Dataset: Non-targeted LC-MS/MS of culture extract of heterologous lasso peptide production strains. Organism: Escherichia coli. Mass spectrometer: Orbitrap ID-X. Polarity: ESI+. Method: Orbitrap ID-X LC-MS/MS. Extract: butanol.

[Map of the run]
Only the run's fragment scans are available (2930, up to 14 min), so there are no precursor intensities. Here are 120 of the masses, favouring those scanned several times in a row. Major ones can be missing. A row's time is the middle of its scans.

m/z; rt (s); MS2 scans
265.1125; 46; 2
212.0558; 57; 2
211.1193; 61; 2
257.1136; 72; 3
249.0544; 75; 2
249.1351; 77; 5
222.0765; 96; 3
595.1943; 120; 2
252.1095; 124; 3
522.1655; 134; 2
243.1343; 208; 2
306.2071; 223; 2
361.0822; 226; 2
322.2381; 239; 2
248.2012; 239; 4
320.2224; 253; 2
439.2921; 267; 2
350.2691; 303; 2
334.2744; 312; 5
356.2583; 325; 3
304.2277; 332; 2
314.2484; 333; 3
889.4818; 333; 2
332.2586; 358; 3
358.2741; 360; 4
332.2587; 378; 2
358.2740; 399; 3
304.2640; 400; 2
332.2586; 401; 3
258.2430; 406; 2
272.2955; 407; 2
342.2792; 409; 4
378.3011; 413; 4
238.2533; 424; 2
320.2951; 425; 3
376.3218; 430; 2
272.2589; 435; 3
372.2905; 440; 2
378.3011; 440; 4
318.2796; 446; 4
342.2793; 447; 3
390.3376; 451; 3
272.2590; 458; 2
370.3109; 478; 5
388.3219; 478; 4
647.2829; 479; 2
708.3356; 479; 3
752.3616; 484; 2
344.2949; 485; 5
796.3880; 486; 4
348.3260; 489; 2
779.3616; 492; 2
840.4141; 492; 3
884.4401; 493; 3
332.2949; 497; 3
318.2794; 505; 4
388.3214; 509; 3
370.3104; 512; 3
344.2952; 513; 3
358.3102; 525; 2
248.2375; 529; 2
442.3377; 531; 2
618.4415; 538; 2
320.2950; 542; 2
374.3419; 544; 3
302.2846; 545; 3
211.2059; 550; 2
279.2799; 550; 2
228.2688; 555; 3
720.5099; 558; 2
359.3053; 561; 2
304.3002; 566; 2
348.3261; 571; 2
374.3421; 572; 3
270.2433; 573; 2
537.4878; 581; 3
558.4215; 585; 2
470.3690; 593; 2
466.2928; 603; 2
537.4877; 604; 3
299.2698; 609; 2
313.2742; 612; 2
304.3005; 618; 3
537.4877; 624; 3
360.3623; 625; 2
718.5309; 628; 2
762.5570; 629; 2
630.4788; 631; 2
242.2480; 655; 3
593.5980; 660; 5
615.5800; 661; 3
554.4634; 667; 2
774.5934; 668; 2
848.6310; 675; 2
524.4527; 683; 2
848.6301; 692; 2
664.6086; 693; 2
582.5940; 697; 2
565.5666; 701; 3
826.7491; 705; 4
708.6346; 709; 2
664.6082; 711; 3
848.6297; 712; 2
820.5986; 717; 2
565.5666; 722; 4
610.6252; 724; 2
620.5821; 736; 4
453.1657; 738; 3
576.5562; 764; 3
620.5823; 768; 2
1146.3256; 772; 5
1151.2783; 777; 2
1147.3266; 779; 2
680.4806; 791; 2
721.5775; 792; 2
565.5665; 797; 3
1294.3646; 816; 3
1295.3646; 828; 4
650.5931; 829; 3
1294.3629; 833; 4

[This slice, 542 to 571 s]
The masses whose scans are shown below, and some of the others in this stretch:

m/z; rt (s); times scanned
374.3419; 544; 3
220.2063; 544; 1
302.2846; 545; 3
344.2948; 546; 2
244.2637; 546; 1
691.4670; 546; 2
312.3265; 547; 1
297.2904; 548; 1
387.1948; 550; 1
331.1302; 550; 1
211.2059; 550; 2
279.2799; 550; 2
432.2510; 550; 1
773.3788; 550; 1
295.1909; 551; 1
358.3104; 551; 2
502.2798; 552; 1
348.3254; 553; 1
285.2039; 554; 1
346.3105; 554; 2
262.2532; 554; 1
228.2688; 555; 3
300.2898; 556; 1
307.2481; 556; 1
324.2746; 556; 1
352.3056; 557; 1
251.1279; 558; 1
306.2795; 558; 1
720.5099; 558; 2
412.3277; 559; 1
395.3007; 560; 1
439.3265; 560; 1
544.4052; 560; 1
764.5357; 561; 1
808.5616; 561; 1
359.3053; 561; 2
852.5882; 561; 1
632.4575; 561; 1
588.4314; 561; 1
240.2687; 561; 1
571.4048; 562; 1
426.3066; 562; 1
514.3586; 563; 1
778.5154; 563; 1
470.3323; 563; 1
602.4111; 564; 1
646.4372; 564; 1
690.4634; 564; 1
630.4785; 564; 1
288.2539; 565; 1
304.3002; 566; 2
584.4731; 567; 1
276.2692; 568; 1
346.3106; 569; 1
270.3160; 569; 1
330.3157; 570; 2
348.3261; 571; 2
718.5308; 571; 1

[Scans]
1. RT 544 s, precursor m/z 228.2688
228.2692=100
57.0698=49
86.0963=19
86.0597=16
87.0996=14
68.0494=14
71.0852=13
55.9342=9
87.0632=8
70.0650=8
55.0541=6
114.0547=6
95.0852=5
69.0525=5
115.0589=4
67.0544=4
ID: Ion formula C15H34N+; adduct and structure open.
Peak assignments:
  m/z 55.0541 C4H7+
  m/z 57.0698 C4H9+
  m/z 71.0852 C5H11+
  m/z 86.0963 C5H12N+
  m/z 228.2692 precursor

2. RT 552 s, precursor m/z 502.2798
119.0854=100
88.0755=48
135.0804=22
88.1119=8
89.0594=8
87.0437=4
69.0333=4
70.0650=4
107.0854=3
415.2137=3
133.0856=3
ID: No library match. Ranked ion formulas (unconfirmed): C28H40NO7+, score 0.33. Low-mass fragments fit 135.0804 C9H11O+, 119.0854 C9H11+, 89.0594 C4H9O2+, 88.1119 C5H14N+, 88.0755 C4H10NO+.

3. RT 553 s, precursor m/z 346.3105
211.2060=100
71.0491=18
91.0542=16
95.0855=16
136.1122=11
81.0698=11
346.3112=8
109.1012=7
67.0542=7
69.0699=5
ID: Likely formula C23H40NO ([M]+, ion C23H40NO+).
Possible structures for C23H40NO [M]+ (probability):
  0.17 CCCCCCCCCCC(=O)CCC[N+](C)(C)Cc1ccccc1 (in silico)
  0.83 none of these
Peak assignments:
  m/z 67.0542 C5H7+
  m/z 69.0699 C5H9+
  m/z 71.0491 C4H7O+
  m/z 81.0698 C6H9+
  m/z 91.0542 C7H7+
  m/z 95.0855 C7H11+
  m/z 109.1012 C8H13+
  m/z 136.1122 C9H14N+
  m/z 211.2060 C14H27O+
  m/z 346.3112 precursor

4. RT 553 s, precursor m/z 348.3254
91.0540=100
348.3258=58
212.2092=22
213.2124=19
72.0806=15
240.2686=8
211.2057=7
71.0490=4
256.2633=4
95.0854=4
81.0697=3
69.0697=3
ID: Likely formula C23H42NO ([M]+, ion C23H42NO+). Likely class: Benzene and substituted derivatives.
Peak assignments:
  m/z 71.0490 C4H7O+
  m/z 72.0806 C4H10N+
  m/z 91.0540 C7H7+
  m/z 211.2057 C14H27O+
  m/z 240.2686 C16H34N+
  m/z 256.2633 C16H34NO+
  m/z 348.3258 precursor

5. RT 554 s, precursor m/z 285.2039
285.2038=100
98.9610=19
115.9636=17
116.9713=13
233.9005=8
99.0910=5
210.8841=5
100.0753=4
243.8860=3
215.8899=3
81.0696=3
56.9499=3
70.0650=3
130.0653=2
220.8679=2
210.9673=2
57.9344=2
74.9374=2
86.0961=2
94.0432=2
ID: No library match. No formula scored well. Low-mass fragments fit 86.0961 C5H12N+, 81.0696 C6H9+, 70.0650 C4H8N+.

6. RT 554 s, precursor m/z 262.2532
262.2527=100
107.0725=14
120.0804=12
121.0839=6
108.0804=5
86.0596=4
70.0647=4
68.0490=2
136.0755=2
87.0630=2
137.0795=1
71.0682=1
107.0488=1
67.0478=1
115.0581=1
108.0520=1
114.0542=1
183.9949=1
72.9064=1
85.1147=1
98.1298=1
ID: Likely formula C18H31N ([M+H]+, ion C18H32N+). Likely class: Pyridines and derivatives.
Peak assignments:
  m/z 68.0490 C4H6N+
  m/z 70.0647 C4H8N+
  m/z 107.0725 C7H9N+•
  m/z 108.0804 C7H10N+
  m/z 120.0804 C8H10N+
  m/z 262.2527 precursor

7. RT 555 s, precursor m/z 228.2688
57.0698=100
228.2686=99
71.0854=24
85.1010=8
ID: Ion formula C15H34N+; adduct and structure open.
Peak assignments:
  m/z 57.0698 C4H9+
  m/z 71.0854 C5H11+
  m/z 85.1010 C6H13+
  m/z 228.2686 precursor

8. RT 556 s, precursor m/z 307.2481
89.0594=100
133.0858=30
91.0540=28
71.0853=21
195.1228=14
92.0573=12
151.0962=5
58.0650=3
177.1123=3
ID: Tentatively CCCCCCCCOCCOCCOCCOCCO (C16H34O5, [M+H]+).
Possible structures for C16H34O5 [M+H]+ (probability):
  0.69 CCCCCCCCOCCOCCOCCOCCO
  0.31 none of these
Peak assignments:
  m/z 71.0853 C5H11+
  m/z 89.0594 C4H9O2+
  m/z 91.0540 C7H7+
  m/z 133.0858 C6H13O3+
  m/z 151.0962 C6H15O4+
  m/z 195.1228 C8H19O5+

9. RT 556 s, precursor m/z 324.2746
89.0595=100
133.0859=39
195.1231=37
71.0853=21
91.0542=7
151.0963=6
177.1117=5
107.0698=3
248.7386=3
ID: Appears at about the same time as scan 8, and the two masses fit one molecule, C16H34O5, as [M+H]+ there and [M+NH4]+ here. Tentatively CCCCCCCCOCCOCCOCCOCCO (C16H34O5, [M+NH4]+).
Possible structures for C16H34O5 [M+NH4]+ (probability):
  0.62 CCCCCCCCOCCOCCOCCOCCO
  0.38 none of these
Peak assignments:
  m/z 71.0853 C5H11+
  m/z 89.0595 C4H9O2+
  m/z 91.0542 C7H7+
  m/z 133.0859 C6H13O3+
  m/z 151.0963 C6H15O4+
  m/z 177.1117 C8H17O4+
  m/z 195.1231 C8H19O5+

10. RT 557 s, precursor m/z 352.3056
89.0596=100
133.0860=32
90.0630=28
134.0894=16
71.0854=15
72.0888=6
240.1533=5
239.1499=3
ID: Best ion formula, uncertain: C18H42NO5+.
Possible structures for C18H38O5 [M+NH4]+ (probability):
  0.13 2-[2-[2-(2-decoxyethoxy)ethoxy]ethoxy]ethanol, CCCCCCCCCCOCCOCCOCCOCCO
  0.05 2-[2-[2-(2-decan-2-yloxyethoxy)ethoxy]ethoxy]ethanol, CCCCCCCCC(C)OCCOCCOCCOCCO
  0.04 2-[2-[2-[2-(4-ethyloctoxy)ethoxy]ethoxy]ethoxy]ethanol, CCCCC(CC)CCCOCCOCCOCCOCCO
  0.04 2-[2-[2-[2-(3-methylnonoxy)ethoxy]ethoxy]ethoxy]ethanol, CCCCCCC(C)CCOCCOCCOCCOCCO
  0.74 none of these
Peak assignments:
  m/z 71.0854 C5H11+

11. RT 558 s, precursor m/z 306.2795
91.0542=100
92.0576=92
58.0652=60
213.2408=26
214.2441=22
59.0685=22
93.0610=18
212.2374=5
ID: Best ion formula, uncertain: C20H36NO+. Another ion of the same compound would help confirm this.

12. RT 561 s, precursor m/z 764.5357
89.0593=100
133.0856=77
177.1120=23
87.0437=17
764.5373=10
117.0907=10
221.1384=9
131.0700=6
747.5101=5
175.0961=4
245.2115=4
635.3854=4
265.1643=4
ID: Best ion formula, uncertain: C36H78NO15+.
Possible structures for C36H74O15 [M+NH4]+ (probability):
  0.43 CCCCCCCCOCCOCCOCCOCCOCCOCCOCCOCCOCCOCCOCCOCCOCCOCCO
  0.57 none of these
Peak assignments:
  m/z 87.0437 C4H7O2+
  m/z 89.0593 C4H9O2+
  m/z 117.0907 C6H13O2+
  m/z 131.0700 C6H11O3+
  m/z 133.0856 C6H13O3+
  m/z 175.0961 C8H15O4+
  m/z 177.1120 C8H17O4+
  m/z 221.1384 C10H21O5+
  m/z 747.5101 C36H75O15+
  m/z 764.5373 precursor

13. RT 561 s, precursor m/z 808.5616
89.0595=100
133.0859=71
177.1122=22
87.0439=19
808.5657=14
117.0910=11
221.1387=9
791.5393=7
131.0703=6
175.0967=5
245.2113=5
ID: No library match. No formula scored well. Low-mass fragments fit 133.0859 C6H13O3+, 131.0703 C6H11O3+, 117.0910 C6H13O2+, 89.0595 C4H9O2+, 87.0439 C4H7O2+.

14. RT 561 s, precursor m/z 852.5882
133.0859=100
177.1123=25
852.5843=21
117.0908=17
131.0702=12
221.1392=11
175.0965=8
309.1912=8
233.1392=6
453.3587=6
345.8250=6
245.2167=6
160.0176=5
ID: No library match. No formula scored well. Low-mass fragments fit 133.0859 C6H13O3+, 131.0702 C6H11O3+, 117.0908 C6H13O2+.

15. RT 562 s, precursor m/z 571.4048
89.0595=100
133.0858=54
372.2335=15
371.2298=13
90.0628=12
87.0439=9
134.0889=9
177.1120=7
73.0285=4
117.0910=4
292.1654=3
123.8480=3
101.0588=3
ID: Best ion formula, uncertain: C28H59O11+. Another ion of the same compound would help confirm this.
Peak assignments:
  m/z 73.0285 C3H5O2+
  m/z 87.0439 C4H7O2+
  m/z 89.0595 C4H9O2+
  m/z 133.0858 C6H13O3+
  m/z 177.1120 C8H17O4+

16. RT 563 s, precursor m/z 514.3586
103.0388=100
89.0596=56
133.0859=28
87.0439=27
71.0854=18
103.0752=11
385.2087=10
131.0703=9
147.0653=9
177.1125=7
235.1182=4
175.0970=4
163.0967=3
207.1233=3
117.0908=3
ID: Tentatively CCCCCCCCOCCOCCOCCOCCOCCOCCOCCOCC(=O)O (C24H48O10, [M+NH4]+).
Possible structures for C24H48O10 [M+NH4]+ (probability):
  0.52 CCCCCCCCOCCOCCOCCOCCOCCOCCOCCOCC(=O)O
  0.48 none of these
Peak assignments:
  m/z 71.0854 C5H11+
  m/z 87.0439 C4H7O2+
  m/z 89.0596 C4H9O2+
  m/z 103.0388 C4H7O3+
  m/z 103.0752 C5H11O2+
  m/z 131.0703 C6H11O3+
  m/z 133.0859 C6H13O3+
  m/z 147.0653 C6H11O4+
  m/z 177.1125 C8H17O4+

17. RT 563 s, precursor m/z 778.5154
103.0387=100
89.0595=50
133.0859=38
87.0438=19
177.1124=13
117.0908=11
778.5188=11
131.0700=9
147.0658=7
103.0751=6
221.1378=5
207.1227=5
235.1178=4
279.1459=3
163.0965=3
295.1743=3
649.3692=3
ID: Best ion formula, uncertain: C36H76NO16+.
Peak assignments:
  m/z 87.0438 C4H7O2+
  m/z 89.0595 C4H9O2+
  m/z 103.0387 C4H7O3+
  m/z 103.0751 C5H11O2+
  m/z 117.0908 C6H13O2+
  m/z 131.0700 C6H11O3+
  m/z 133.0859 C6H13O3+
  m/z 147.0658 C6H11O4+
  m/z 177.1124 C8H17O4+
  m/z 207.1227 C9H19O5+
  m/z 221.1378 C10H21O5+
  m/z 235.1178 C10H19O6+
  m/z 778.5188 precursor

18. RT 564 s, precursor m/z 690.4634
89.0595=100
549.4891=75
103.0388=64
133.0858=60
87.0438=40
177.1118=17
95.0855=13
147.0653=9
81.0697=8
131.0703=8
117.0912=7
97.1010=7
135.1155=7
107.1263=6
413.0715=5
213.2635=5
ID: Likely formula C32H64O14 ([M+NH4]+, ion C32H68NO14+). A better scan would help confirm this.
Peak assignments:
  m/z 81.0697 C6H9+
  m/z 87.0438 C4H7O2+
  m/z 89.0595 C4H9O2+
  m/z 95.0855 C7H11+
  m/z 97.1010 C7H13+
  m/z 103.0388 C4H7O3+
  m/z 117.0912 C6H13O2+
  m/z 131.0703 C6H11O3+
  m/z 133.0858 C6H13O3+
  m/z 147.0653 C6H11O4+
  m/z 177.1118 C8H17O4+

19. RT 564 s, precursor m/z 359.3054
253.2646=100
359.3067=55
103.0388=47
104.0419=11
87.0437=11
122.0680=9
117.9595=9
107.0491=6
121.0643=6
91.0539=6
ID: Ion formula C23H39N2O+; adduct and structure open. A better scan would help confirm this.

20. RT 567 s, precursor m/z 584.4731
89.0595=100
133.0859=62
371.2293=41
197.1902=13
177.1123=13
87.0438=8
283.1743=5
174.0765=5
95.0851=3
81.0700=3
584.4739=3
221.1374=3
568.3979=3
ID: [M+NH4]+ of C30H62O9; a weak lead is CCCCCCCCCCCCCCOCCOCCOCCOCCOCCOCCOCCOCCO or something close to it. Likely class: Organooxygen compounds.
Peak assignments:
  m/z 87.0438 C4H7O2+
  m/z 89.0595 C4H9O2+
  m/z 133.0859 C6H13O3+
  m/z 174.0765 C7H12NO4+
  m/z 177.1123 C8H17O4+
  m/z 197.1902 C13H25O+
  m/z 283.1743 C12H27O7+
  m/z 584.4739 precursor

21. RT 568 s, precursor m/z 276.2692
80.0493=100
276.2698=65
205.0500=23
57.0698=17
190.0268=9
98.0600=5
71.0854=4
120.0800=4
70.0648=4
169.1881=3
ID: [M]+ of C19H34N; a weak lead is 1-tetradecylpyridin-1-ium, CCCCCCCCCCCCCC[n+]1ccccc1 or something close to it.
Peak assignments:
  m/z 57.0698 C4H9+
  m/z 80.0493 C5H6N+
  m/z 276.2698 precursor

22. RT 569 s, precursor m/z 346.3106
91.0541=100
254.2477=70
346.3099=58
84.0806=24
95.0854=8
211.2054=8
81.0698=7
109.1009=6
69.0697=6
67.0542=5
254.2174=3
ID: Likely formula C23H40NO ([M]+, ion C23H40NO+).
Possible structures for C23H40NO [M]+ (probability):
  0.06 CC(=O)CCCCCCCCCCCC[N+](C)(C)Cc1ccccc1
  0.04 CCCCCCCCCCCC(=O)CC[N+](C)(C)Cc1ccccc1 (in silico)
  0.03 CCCCCCCCC(=O)CCCCC[N+](C)(C)Cc1ccccc1 (in silico)
  0.87 none of these
Peak assignments:
  m/z 67.0542 C5H7+
  m/z 69.0697 C5H9+
  m/z 81.0698 C6H9+
  m/z 84.0806 C5H10N+
  m/z 91.0541 C7H7+
  m/z 95.0854 C7H11+
  m/z 109.1009 C8H13+
  m/z 211.2054 C14H27O+
  m/z 254.2477 C16H32NO+
  m/z 346.3099 precursor

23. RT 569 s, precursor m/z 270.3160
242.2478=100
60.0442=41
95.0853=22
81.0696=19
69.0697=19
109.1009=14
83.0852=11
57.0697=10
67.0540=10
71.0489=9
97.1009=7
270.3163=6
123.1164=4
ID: Best ion formula, uncertain: C18H40N+. The call may need more than this one scan. Some main peaks are unassigned, so the spectrum may be mixed.

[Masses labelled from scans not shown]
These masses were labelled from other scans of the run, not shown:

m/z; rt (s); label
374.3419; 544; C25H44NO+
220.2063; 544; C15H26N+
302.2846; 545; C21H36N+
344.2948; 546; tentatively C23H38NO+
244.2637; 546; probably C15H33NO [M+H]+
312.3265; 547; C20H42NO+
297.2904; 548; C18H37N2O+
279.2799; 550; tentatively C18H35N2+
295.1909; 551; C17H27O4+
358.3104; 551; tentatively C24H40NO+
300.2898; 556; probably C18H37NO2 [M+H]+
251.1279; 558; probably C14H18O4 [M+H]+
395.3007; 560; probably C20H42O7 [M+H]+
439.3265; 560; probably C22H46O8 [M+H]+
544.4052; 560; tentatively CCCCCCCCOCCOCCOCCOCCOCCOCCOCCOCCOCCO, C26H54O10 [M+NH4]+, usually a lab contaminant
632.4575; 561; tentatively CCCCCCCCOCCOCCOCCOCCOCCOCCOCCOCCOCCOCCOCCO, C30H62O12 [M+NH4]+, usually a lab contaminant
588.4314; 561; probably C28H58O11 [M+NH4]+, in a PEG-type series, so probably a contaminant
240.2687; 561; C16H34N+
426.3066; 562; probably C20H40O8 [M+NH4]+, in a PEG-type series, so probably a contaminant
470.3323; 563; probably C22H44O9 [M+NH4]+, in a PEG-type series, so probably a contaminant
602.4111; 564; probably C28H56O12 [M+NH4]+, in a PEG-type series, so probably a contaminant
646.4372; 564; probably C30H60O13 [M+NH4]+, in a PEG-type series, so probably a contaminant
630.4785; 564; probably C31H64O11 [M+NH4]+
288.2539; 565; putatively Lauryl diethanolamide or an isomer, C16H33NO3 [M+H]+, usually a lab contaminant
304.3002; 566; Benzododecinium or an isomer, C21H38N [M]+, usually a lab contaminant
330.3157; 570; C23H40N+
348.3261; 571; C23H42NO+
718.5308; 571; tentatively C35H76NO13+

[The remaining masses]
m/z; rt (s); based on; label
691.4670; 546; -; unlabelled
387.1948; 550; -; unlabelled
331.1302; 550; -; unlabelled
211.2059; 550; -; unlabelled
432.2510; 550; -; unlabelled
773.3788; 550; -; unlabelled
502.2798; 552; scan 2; unlabelled
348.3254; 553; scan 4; probably C23H42NO [M]+
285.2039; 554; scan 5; unlabelled
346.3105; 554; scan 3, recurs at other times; probably C23H40NO [M]+ (perhaps background, or a peak's tail)
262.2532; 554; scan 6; probably C18H31N [M+H]+
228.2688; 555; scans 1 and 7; C15H34N+
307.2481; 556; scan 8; tentatively CCCCCCCCOCCOCCOCCOCCO, C16H34O5 [M+H]+, usually a lab contaminant
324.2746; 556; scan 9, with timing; probably [M+NH4]+ of the molecule that gives 307.2481 (tentatively CCCCCCCCOCCOCCOCCOCCO), usually a lab contaminant
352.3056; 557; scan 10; tentatively C18H42NO5+
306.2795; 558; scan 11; tentatively C20H36NO+
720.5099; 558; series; probably an ethoxylated polymer, one of a series with steps of C2H4O
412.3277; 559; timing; probably [M+NH4]+ of the molecule that gives 395.3007 (C20H42O7)
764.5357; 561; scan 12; tentatively C36H78NO15+, in a PEG-type series, so probably a contaminant
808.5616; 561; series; probably an ethoxylated polymer, one of a series with steps of C2H4O
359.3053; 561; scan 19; probably C23H39N2O+
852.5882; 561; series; probably an ethoxylated polymer, one of a series with steps of C2H4O
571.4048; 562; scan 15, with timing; probably [M+H]+ of the molecule that gives 588.4314 (C28H58O11), in a PEG-type series, so probably a contaminant
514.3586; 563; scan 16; tentatively CCCCCCCCOCCOCCOCCOCCOCCOCCOCCOCC(=O)O, C24H48O10 [M+NH4]+, usually a lab contaminant
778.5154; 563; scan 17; tentatively C36H76NO16+
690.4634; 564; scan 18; probably C32H64O14 [M+NH4]+, in a PEG-type series, so probably a contaminant
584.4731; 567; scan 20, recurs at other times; tentatively CCCCCCCCCCCCCCOCCOCCOCCOCCOCCOCCOCCOCCO or an isomer, C30H62O9 [M+NH4]+, usually a lab contaminant (perhaps background, or a peak's tail)
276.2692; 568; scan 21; tentatively 1-tetradecylpyridin-1-ium or an isomer, C19H34N [M]+
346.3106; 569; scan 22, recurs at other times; probably C23H40NO [M]+ (perhaps background, or a peak's tail)
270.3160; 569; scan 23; tentatively C18H40N+ (the spectrum may be mixed)

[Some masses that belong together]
- At 556 s, 2 masses probably come from one molecule, tentatively CCCCCCCCOCCOCCOCCOCCO (C16H34O5), usually a lab contaminant: 307.2481 [M+H]+ and 324.2746 [M+NH4]+.
- At 560 s, 2 masses probably come from one molecule, C20H42O7: 395.3007 [M+H]+ and 412.3277 [M+NH4]+.
- At 561 s, 2 masses probably come from one molecule, C28H58O11, in a PEG-type series, so probably a contaminant: 588.4314 [M+NH4]+ and 571.4048 [M+H]+.